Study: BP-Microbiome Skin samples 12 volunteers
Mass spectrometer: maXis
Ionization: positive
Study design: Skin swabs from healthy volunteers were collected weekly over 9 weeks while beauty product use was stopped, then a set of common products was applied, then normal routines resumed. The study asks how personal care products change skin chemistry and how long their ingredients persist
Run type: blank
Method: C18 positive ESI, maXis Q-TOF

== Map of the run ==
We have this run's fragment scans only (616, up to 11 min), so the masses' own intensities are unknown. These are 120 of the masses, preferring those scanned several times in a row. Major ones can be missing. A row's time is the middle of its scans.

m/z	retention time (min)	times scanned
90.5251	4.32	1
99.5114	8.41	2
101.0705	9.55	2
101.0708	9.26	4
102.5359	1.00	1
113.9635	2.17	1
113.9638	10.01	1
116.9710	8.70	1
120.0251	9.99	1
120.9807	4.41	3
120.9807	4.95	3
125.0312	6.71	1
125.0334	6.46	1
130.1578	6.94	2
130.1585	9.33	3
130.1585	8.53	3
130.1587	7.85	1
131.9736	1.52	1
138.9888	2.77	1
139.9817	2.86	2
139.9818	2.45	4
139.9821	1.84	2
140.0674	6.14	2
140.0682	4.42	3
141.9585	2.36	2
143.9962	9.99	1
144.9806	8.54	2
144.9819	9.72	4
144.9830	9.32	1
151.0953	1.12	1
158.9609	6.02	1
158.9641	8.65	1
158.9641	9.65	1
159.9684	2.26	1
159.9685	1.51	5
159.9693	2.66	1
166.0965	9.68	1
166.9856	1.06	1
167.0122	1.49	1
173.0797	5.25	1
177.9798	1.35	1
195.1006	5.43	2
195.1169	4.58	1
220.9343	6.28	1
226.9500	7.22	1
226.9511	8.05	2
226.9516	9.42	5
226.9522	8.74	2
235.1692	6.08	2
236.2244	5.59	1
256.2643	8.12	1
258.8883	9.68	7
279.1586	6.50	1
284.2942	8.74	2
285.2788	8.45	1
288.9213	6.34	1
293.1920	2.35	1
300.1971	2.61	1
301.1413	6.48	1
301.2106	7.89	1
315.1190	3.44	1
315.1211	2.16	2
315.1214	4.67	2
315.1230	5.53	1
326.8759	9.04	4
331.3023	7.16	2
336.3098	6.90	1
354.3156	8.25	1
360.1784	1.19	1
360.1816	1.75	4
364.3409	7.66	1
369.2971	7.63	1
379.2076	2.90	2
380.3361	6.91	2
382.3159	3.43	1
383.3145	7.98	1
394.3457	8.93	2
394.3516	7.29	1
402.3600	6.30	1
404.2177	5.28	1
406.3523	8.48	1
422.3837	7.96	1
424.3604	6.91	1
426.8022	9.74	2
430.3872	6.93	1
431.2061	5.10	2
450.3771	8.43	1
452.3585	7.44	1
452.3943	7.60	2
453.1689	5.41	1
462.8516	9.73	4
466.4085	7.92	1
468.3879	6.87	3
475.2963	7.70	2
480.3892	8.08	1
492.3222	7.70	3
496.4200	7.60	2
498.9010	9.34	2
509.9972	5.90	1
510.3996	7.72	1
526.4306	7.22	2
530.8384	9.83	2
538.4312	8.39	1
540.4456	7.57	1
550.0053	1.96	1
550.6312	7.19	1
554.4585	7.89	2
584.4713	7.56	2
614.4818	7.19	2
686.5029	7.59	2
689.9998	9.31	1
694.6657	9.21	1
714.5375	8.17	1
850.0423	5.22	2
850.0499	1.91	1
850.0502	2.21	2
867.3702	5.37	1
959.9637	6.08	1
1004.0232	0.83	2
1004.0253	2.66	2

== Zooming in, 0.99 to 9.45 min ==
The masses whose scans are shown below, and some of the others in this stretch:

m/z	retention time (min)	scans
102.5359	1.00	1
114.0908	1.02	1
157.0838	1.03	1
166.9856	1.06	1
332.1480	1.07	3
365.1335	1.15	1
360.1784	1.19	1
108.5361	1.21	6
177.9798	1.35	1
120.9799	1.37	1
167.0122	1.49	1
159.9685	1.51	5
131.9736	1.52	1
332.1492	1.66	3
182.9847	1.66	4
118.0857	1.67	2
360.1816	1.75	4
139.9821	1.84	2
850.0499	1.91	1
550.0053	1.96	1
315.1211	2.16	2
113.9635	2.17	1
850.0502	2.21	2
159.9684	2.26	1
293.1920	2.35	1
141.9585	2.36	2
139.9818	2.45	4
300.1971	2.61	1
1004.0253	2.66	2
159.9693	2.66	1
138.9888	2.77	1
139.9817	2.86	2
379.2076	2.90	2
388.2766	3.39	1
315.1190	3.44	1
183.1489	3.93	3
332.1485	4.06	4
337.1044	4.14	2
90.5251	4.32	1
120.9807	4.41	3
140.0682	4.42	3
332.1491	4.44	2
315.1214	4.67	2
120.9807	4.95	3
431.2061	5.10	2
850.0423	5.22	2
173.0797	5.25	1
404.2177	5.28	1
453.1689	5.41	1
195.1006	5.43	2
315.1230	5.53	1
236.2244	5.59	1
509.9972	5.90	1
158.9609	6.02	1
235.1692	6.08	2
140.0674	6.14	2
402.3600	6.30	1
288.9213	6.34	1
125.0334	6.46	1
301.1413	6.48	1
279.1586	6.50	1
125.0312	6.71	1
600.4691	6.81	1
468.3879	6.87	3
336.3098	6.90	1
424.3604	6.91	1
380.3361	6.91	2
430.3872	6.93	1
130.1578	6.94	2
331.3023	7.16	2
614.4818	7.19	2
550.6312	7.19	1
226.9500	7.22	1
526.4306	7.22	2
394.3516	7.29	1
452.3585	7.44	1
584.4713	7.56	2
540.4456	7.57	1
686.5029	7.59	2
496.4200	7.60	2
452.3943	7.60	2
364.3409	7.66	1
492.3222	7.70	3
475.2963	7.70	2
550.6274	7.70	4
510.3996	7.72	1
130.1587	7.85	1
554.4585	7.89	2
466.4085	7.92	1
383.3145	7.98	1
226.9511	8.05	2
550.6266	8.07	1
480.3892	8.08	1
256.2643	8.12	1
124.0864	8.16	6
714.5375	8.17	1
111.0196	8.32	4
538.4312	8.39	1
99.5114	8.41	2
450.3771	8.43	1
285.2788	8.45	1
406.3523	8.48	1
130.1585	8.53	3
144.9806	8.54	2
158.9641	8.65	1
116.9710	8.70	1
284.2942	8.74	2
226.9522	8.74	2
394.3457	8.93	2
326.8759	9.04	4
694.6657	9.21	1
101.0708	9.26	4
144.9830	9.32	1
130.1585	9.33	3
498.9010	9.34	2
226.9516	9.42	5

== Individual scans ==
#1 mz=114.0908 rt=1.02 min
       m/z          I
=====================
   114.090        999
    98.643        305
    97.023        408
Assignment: The ion is C6H12NO+. This scan alone may not settle the call.

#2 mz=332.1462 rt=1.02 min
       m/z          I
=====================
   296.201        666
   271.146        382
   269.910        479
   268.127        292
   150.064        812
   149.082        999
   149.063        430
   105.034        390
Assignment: Ion formula probably C18H22NO5+. This scan alone may not settle the call. Much of the strong signal is not assigned to this ion.

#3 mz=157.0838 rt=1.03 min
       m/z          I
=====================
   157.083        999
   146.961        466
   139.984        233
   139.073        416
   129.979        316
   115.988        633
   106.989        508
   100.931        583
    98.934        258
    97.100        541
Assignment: Ion formula probably C6H14NaO3+. This ion alone may not settle the call. Much of the strong signal is not assigned to this ion.

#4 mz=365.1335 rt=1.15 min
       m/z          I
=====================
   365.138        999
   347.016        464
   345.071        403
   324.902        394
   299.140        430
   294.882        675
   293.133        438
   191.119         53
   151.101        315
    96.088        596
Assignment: Ion formula probably C20H22NaO5+. This ion alone may not settle the call. Much of the strong signal is not assigned to this ion.

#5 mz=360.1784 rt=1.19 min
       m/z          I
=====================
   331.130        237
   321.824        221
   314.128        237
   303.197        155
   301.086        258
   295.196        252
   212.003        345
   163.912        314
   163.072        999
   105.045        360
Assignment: Ion formula probably C20H26NO5+. This scan alone may not settle the call. Much of the strong signal is not assigned to this ion.

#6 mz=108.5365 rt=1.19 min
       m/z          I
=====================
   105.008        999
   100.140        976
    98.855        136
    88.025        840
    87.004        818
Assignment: Reads as inorganic or metal-containing ion. This scan alone may not settle the call.

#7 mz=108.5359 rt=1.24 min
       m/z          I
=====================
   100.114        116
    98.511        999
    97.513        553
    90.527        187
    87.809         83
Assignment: Reads as inorganic or metal-containing ion. This scan alone may not settle the call.

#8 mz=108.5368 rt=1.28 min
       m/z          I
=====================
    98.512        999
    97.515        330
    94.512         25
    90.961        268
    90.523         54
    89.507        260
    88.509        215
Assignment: Reads as inorganic or metal-containing ion. This scan alone may not settle the call.

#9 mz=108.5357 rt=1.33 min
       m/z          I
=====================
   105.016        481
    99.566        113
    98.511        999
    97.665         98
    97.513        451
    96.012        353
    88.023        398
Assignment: Reads as inorganic or metal-containing ion. This scan alone may not settle the call.

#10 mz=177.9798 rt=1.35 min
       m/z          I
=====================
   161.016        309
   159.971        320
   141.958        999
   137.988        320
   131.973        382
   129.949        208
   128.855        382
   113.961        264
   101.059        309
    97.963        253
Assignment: Ion formula probably C4H4NO5S+. This ion alone may not settle the call.

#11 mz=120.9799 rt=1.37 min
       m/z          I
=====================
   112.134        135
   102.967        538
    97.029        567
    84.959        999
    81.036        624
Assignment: Precursor loses 2 H2O to 84.959. No confident formula. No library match.

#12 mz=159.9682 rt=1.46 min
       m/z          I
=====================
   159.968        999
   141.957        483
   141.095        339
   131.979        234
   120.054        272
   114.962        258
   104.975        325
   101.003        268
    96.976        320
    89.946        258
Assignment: Reads as inorganic or metal-containing ion. This scan alone may not settle the call.

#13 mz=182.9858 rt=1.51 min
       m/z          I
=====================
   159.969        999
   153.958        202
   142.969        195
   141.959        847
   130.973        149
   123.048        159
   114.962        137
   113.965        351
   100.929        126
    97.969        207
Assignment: Reads as inorganic or metal-containing ion. This scan alone may not settle the call.

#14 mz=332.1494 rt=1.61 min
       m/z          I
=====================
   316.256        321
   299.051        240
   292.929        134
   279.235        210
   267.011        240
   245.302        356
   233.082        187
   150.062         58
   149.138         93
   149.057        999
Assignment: Ion formula probably C18H22NO5+. This scan alone may not settle the call. Much of the strong signal is not assigned to this ion.

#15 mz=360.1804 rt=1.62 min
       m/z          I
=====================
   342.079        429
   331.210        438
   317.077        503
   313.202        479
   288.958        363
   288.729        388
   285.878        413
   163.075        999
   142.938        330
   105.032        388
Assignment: Ion formula probably C20H26NO5+. This scan alone may not settle the call. Much of the strong signal is not assigned to this ion.

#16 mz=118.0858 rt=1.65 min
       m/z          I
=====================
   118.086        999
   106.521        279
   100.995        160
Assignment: Ion formula probably C5H12NO2+. This scan alone may not settle the call.

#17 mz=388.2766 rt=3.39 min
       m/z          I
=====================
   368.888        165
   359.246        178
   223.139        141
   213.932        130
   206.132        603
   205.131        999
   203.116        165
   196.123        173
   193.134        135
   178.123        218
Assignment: Ion formula probably C20H36N4NaO2+. What was isolated is the M+1 isotope of that ion.

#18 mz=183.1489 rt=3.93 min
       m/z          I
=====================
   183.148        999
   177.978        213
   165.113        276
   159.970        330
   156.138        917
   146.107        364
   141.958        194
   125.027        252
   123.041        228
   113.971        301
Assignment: Ion formula probably C10H19N2O+. This scan alone may not settle the call. Much of the strong signal is not assigned to this ion.

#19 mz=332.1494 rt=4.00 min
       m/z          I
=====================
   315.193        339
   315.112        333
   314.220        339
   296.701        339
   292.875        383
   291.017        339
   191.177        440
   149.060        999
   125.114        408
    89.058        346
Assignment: Ion formula probably C18H22NO5+. Much of the strong signal is not assigned to this ion.

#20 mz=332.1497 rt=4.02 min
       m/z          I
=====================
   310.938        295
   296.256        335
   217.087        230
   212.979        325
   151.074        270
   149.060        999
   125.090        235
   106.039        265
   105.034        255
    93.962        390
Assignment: Ion formula probably C18H22NO5+. This scan alone may not settle the call. Much of the strong signal is not assigned to this ion.

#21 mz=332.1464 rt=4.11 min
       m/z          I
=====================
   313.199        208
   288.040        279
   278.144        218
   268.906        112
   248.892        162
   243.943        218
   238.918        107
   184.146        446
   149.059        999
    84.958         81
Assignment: Ion formula probably C18H22NO5+. This scan alone may not settle the call.

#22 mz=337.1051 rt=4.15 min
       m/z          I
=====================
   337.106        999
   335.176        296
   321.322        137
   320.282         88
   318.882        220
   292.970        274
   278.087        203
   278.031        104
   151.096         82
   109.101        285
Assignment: Ion formula probably C18H18NaO5+. This ion alone may not settle the call.

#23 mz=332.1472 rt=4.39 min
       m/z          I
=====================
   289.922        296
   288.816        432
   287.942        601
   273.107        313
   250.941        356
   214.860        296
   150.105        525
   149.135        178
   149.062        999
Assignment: Ion formula probably C18H22NO5+. This scan alone may not settle the call. Much of the strong signal is not assigned to this ion.

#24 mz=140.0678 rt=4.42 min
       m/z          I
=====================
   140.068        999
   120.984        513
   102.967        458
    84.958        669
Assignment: The ion is C5H11NNaO2+. This ion alone may not settle the call.

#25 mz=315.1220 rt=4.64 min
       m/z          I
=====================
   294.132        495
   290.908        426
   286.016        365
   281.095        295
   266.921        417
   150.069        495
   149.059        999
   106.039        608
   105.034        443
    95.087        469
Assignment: Likely Diethylene glycol dibenzoate, O=C(OCCOCCOC(=O)c1ccccc1)c1ccccc1 (C18H18O5, [M+H]+).

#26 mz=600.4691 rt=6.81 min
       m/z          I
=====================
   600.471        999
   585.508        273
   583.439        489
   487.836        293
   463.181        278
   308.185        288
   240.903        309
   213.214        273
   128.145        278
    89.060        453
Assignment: Ion formula probably C30H66NO10+. Much of the strong signal is not assigned to this ion.

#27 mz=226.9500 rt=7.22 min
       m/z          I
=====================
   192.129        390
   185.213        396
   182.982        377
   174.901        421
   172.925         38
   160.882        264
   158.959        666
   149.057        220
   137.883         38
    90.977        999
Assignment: Reads as salt cluster ion. This scan alone may not settle the call.

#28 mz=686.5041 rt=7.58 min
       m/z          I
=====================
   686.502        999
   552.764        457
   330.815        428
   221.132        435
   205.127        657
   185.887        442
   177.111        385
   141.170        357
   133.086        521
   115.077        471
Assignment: Ion formula probably C34H72NO12+. This spectrum alone may not be enough to confirm it. Much of the strong signal is not assigned to this ion.

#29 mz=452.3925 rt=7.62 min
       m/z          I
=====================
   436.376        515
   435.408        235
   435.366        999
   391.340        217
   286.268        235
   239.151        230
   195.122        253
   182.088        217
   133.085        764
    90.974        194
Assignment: The ion is C24H54NO6+. This scan alone may not settle the call.

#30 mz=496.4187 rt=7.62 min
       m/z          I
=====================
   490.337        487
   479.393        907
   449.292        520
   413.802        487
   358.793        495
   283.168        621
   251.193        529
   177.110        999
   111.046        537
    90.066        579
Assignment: Ion formula probably C26H58NO7+. This scan alone may not settle the call. Much of the strong signal is not assigned to this ion.

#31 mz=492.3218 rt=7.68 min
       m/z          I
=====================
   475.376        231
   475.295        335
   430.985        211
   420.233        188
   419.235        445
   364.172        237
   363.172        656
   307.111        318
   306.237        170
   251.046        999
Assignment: Ion formula probably C28H47NO4P+. This spectrum alone may not be enough to confirm it.
Candidates for C28H43O4P [M+NH4]+, with the chance of each:
  bis(2,4-ditert-butylphenyl) hydrogen phosphate, CC(C)(C)c1ccc(OP(=O)(O)Oc2ccc(C(C)(C)C)cc2C(C)(C)C)c(C(C)(C)C)c1, p=15%
  bis(2,6-ditert-butylphenyl) hydrogen phosphate, CC(C)(C)c1cccc(C(C)(C)C)c1OP(=O)(O)Oc1c(C(C)(C)C)cccc1C(C)(C)C, p=4%
  other, p=81%
Peak formulas, by exact mass:
  251.046: C12H12O4P+
  307.111: C16H20O4P+ (C12H27N lost)
  363.172: C20H28O4P+ (C8H19N lost)
  419.235: C24H36O4P+ (C4H11N lost)
  420.233: C23H35NO4P+ (C5H12 lost)
  475.295: C28H44O4P+ (NH3 lost)

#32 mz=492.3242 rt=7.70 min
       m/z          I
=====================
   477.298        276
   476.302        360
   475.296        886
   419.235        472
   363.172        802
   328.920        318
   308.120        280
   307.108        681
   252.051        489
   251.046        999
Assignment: Ion formula probably C28H47NO4P+. This spectrum alone may not be enough to confirm it.

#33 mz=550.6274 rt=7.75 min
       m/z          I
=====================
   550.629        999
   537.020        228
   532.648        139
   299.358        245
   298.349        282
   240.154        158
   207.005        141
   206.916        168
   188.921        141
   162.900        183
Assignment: Ion formula probably C38H80N+. Much of the strong signal is not assigned to this ion.

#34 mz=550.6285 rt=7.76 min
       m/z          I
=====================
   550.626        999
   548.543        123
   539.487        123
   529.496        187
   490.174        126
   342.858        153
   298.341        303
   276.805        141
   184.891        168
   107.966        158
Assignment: Ion formula probably C38H80N+. Much of the strong signal is not assigned to this ion.

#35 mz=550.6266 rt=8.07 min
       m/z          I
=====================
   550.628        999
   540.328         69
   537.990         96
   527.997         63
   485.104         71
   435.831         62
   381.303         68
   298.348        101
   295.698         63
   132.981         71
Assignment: Ion formula probably C38H80N+.

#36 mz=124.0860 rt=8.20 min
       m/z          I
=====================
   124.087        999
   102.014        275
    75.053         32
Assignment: The ion is C6H10N3+. This scan alone may not settle the call.

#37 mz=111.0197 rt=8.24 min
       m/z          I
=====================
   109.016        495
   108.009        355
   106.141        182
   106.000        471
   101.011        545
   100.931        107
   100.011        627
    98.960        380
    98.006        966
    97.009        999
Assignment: Ion formula probably C2H8O3P+. This scan alone may not settle the call. Much of the strong signal is not assigned to this ion.

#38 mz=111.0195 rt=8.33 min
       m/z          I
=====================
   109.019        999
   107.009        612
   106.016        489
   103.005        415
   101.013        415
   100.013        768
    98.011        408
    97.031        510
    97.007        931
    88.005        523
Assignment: Ion formula probably C2H8O3P+. This scan alone may not settle the call. Much of the strong signal is not assigned to this ion.

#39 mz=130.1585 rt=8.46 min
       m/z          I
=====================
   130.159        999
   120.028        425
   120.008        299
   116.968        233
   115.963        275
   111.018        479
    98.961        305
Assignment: The ion is C8H20N+. This scan alone may not settle the call. Much of the strong signal is not assigned to this ion.

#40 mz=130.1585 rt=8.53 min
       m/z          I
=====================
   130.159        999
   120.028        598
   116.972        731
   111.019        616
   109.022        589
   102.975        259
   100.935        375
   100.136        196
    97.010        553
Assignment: Ion formula probably C8H20N+. Much of the strong signal is not assigned to this ion.

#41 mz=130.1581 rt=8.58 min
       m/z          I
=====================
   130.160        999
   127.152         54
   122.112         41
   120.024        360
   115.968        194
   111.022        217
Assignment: Ion formula probably C8H20N+.

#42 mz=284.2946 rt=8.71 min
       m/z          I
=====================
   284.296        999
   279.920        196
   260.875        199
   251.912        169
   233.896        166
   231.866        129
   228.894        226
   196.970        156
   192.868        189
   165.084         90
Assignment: Ion formula probably C18H38NO+. Much of the strong signal is not assigned to this ion.

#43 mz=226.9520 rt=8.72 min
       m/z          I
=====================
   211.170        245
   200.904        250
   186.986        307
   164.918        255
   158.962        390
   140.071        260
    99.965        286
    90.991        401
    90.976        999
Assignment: Reads as salt cluster ion. This scan alone may not settle the call.

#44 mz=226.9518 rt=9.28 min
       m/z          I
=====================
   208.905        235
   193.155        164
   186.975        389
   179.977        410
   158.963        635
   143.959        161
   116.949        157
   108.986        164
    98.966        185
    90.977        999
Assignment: Reads as salt cluster ion. This scan alone may not settle the call.

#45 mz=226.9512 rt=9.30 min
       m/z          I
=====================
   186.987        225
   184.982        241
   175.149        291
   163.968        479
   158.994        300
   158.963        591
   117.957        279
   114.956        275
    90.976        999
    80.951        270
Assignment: Reads as salt cluster ion. This scan alone may not settle the call.

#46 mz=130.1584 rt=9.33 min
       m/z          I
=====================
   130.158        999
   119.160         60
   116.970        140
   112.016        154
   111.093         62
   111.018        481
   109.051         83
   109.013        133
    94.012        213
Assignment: Ion formula probably C8H20N+. This scan alone may not settle the call.

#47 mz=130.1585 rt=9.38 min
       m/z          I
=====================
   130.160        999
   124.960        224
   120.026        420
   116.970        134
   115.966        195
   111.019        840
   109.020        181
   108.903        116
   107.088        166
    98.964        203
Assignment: Ion formula probably C8H20N+. This scan alone may not settle the call. Much of the strong signal is not assigned to this ion.

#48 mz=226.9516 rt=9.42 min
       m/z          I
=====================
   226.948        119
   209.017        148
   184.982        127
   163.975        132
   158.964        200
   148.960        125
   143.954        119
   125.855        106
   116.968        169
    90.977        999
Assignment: Reads as salt cluster ion. This scan alone may not settle the call.

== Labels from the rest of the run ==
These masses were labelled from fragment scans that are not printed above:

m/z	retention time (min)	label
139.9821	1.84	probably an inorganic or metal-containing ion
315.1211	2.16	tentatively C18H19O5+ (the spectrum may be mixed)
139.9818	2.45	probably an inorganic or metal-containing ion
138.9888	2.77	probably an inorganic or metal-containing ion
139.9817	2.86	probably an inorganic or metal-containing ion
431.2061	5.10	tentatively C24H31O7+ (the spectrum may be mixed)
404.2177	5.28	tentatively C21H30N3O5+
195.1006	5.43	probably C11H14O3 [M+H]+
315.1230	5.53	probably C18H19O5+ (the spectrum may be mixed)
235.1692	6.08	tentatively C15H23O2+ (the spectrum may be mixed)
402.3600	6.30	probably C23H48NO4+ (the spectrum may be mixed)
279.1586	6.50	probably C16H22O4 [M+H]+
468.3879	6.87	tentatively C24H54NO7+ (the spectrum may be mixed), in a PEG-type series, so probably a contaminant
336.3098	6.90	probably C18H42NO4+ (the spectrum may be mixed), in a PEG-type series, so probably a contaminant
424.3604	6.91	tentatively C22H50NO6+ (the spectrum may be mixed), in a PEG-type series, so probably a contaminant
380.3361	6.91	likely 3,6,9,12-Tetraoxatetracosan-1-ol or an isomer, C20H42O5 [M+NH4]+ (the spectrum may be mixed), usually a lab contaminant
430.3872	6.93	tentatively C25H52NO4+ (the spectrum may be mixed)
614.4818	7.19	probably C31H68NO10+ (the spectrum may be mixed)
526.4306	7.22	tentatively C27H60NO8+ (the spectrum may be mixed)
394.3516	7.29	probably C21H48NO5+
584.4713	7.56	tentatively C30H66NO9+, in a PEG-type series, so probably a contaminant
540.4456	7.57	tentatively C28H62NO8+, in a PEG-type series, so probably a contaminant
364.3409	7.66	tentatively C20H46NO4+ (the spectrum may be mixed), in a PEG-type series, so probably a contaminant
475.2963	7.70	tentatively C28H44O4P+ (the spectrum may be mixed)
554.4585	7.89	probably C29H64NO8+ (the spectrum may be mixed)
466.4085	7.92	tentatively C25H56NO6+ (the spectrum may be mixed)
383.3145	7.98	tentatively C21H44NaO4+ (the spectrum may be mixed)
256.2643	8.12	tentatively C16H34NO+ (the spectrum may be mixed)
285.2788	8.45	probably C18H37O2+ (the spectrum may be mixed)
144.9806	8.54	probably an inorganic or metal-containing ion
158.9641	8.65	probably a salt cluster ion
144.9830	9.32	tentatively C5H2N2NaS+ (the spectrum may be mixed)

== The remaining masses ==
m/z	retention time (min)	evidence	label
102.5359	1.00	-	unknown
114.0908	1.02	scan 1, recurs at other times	probably C6H12NO+ (perhaps background, or a peak's tail)
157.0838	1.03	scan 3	tentatively C6H14NaO3+ (the spectrum may be mixed)
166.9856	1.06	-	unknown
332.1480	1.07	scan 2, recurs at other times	tentatively C18H22NO5+ (the spectrum may be mixed) (perhaps background, or a peak's tail)
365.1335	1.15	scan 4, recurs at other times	tentatively C20H22NaO5+ (the spectrum may be mixed) (perhaps background, or a peak's tail)
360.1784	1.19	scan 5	tentatively C20H26NO5+ (the spectrum may be mixed)
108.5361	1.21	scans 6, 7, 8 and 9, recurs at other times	probably an inorganic or metal-containing ion (perhaps background, or a peak's tail)
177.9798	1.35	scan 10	tentatively C4H4NO5S+
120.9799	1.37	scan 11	unknown
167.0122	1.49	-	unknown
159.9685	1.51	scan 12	probably an inorganic or metal-containing ion
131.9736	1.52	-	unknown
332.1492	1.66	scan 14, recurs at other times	tentatively C18H22NO5+ (the spectrum may be mixed) (perhaps background, or a peak's tail)
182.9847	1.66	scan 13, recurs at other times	probably an inorganic or metal-containing ion (perhaps background, or a peak's tail)
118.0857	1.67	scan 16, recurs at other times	tentatively C5H12NO2+ (perhaps background, or a peak's tail)
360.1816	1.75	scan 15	tentatively C20H26NO5+ (the spectrum may be mixed)
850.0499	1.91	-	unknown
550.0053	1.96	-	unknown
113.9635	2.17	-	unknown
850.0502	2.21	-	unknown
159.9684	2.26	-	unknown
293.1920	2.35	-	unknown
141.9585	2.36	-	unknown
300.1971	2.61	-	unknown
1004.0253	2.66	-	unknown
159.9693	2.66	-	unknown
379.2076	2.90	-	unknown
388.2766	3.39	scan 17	perhaps an isotope peak of C20H36N4NaO2+
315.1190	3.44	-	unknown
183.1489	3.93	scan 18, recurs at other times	tentatively C10H19N2O+ (the spectrum may be mixed) (perhaps background, or a peak's tail)
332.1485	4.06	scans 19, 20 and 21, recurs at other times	tentatively C18H22NO5+ (the spectrum may be mixed) (perhaps background, or a peak's tail)
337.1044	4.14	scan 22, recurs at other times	tentatively C18H18NaO5+ (perhaps background, or a peak's tail)
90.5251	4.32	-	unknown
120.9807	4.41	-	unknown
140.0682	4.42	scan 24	probably C5H11NNaO2+
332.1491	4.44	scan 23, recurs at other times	tentatively C18H22NO5+ (the spectrum may be mixed) (perhaps background, or a peak's tail)
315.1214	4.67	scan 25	likely Diethylene glycol dibenzoate, C18H18O5 [M+H]+, usually a lab contaminant
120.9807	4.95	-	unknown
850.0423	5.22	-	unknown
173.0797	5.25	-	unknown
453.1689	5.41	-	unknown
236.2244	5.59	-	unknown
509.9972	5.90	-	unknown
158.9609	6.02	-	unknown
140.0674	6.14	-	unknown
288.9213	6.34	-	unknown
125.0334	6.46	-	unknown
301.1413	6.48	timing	probably [M+Na]+ of the molecule that gives 279.1586 (C16H22O4)
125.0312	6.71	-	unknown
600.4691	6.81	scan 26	tentatively C30H66NO10+ (the spectrum may be mixed)
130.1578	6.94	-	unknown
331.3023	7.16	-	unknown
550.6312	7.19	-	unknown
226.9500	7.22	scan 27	probably a salt cluster ion
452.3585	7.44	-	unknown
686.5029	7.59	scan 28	tentatively C34H72NO12+ (the spectrum may be mixed)
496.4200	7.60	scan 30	tentatively C26H58NO7+ (the spectrum may be mixed), in a PEG-type series, so probably a contaminant
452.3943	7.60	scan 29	probably C24H54NO6+, in a PEG-type series, so probably a contaminant
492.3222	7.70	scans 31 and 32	tentatively C28H47NO4P+
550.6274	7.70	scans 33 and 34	tentatively C38H80N+ (the spectrum may be mixed)
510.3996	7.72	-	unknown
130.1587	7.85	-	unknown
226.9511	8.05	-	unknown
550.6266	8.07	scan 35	tentatively C38H80N+
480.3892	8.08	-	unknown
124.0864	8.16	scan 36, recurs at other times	probably C6H10N3+ (perhaps background, or a peak's tail)
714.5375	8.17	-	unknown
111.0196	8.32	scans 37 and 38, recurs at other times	tentatively C2H8O3P+ (the spectrum may be mixed) (perhaps background, or a peak's tail)
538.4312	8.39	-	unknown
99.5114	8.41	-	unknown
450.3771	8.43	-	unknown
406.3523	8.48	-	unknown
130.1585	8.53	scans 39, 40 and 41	probably C8H20N+ (the spectrum may be mixed)
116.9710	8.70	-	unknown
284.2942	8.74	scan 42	tentatively C18H38NO+ (the spectrum may be mixed)
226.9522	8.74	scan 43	probably a salt cluster ion
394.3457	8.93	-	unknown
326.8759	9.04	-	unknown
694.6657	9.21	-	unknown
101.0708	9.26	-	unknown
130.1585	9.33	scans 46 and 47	tentatively C8H20N+
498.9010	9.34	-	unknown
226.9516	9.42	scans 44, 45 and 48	probably a salt cluster ion

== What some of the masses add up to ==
- At 6.50 min, 2 masses probably come from one molecule, C16H22O4: 279.1586 [M+H]+ and 301.1413 [M+Na]+.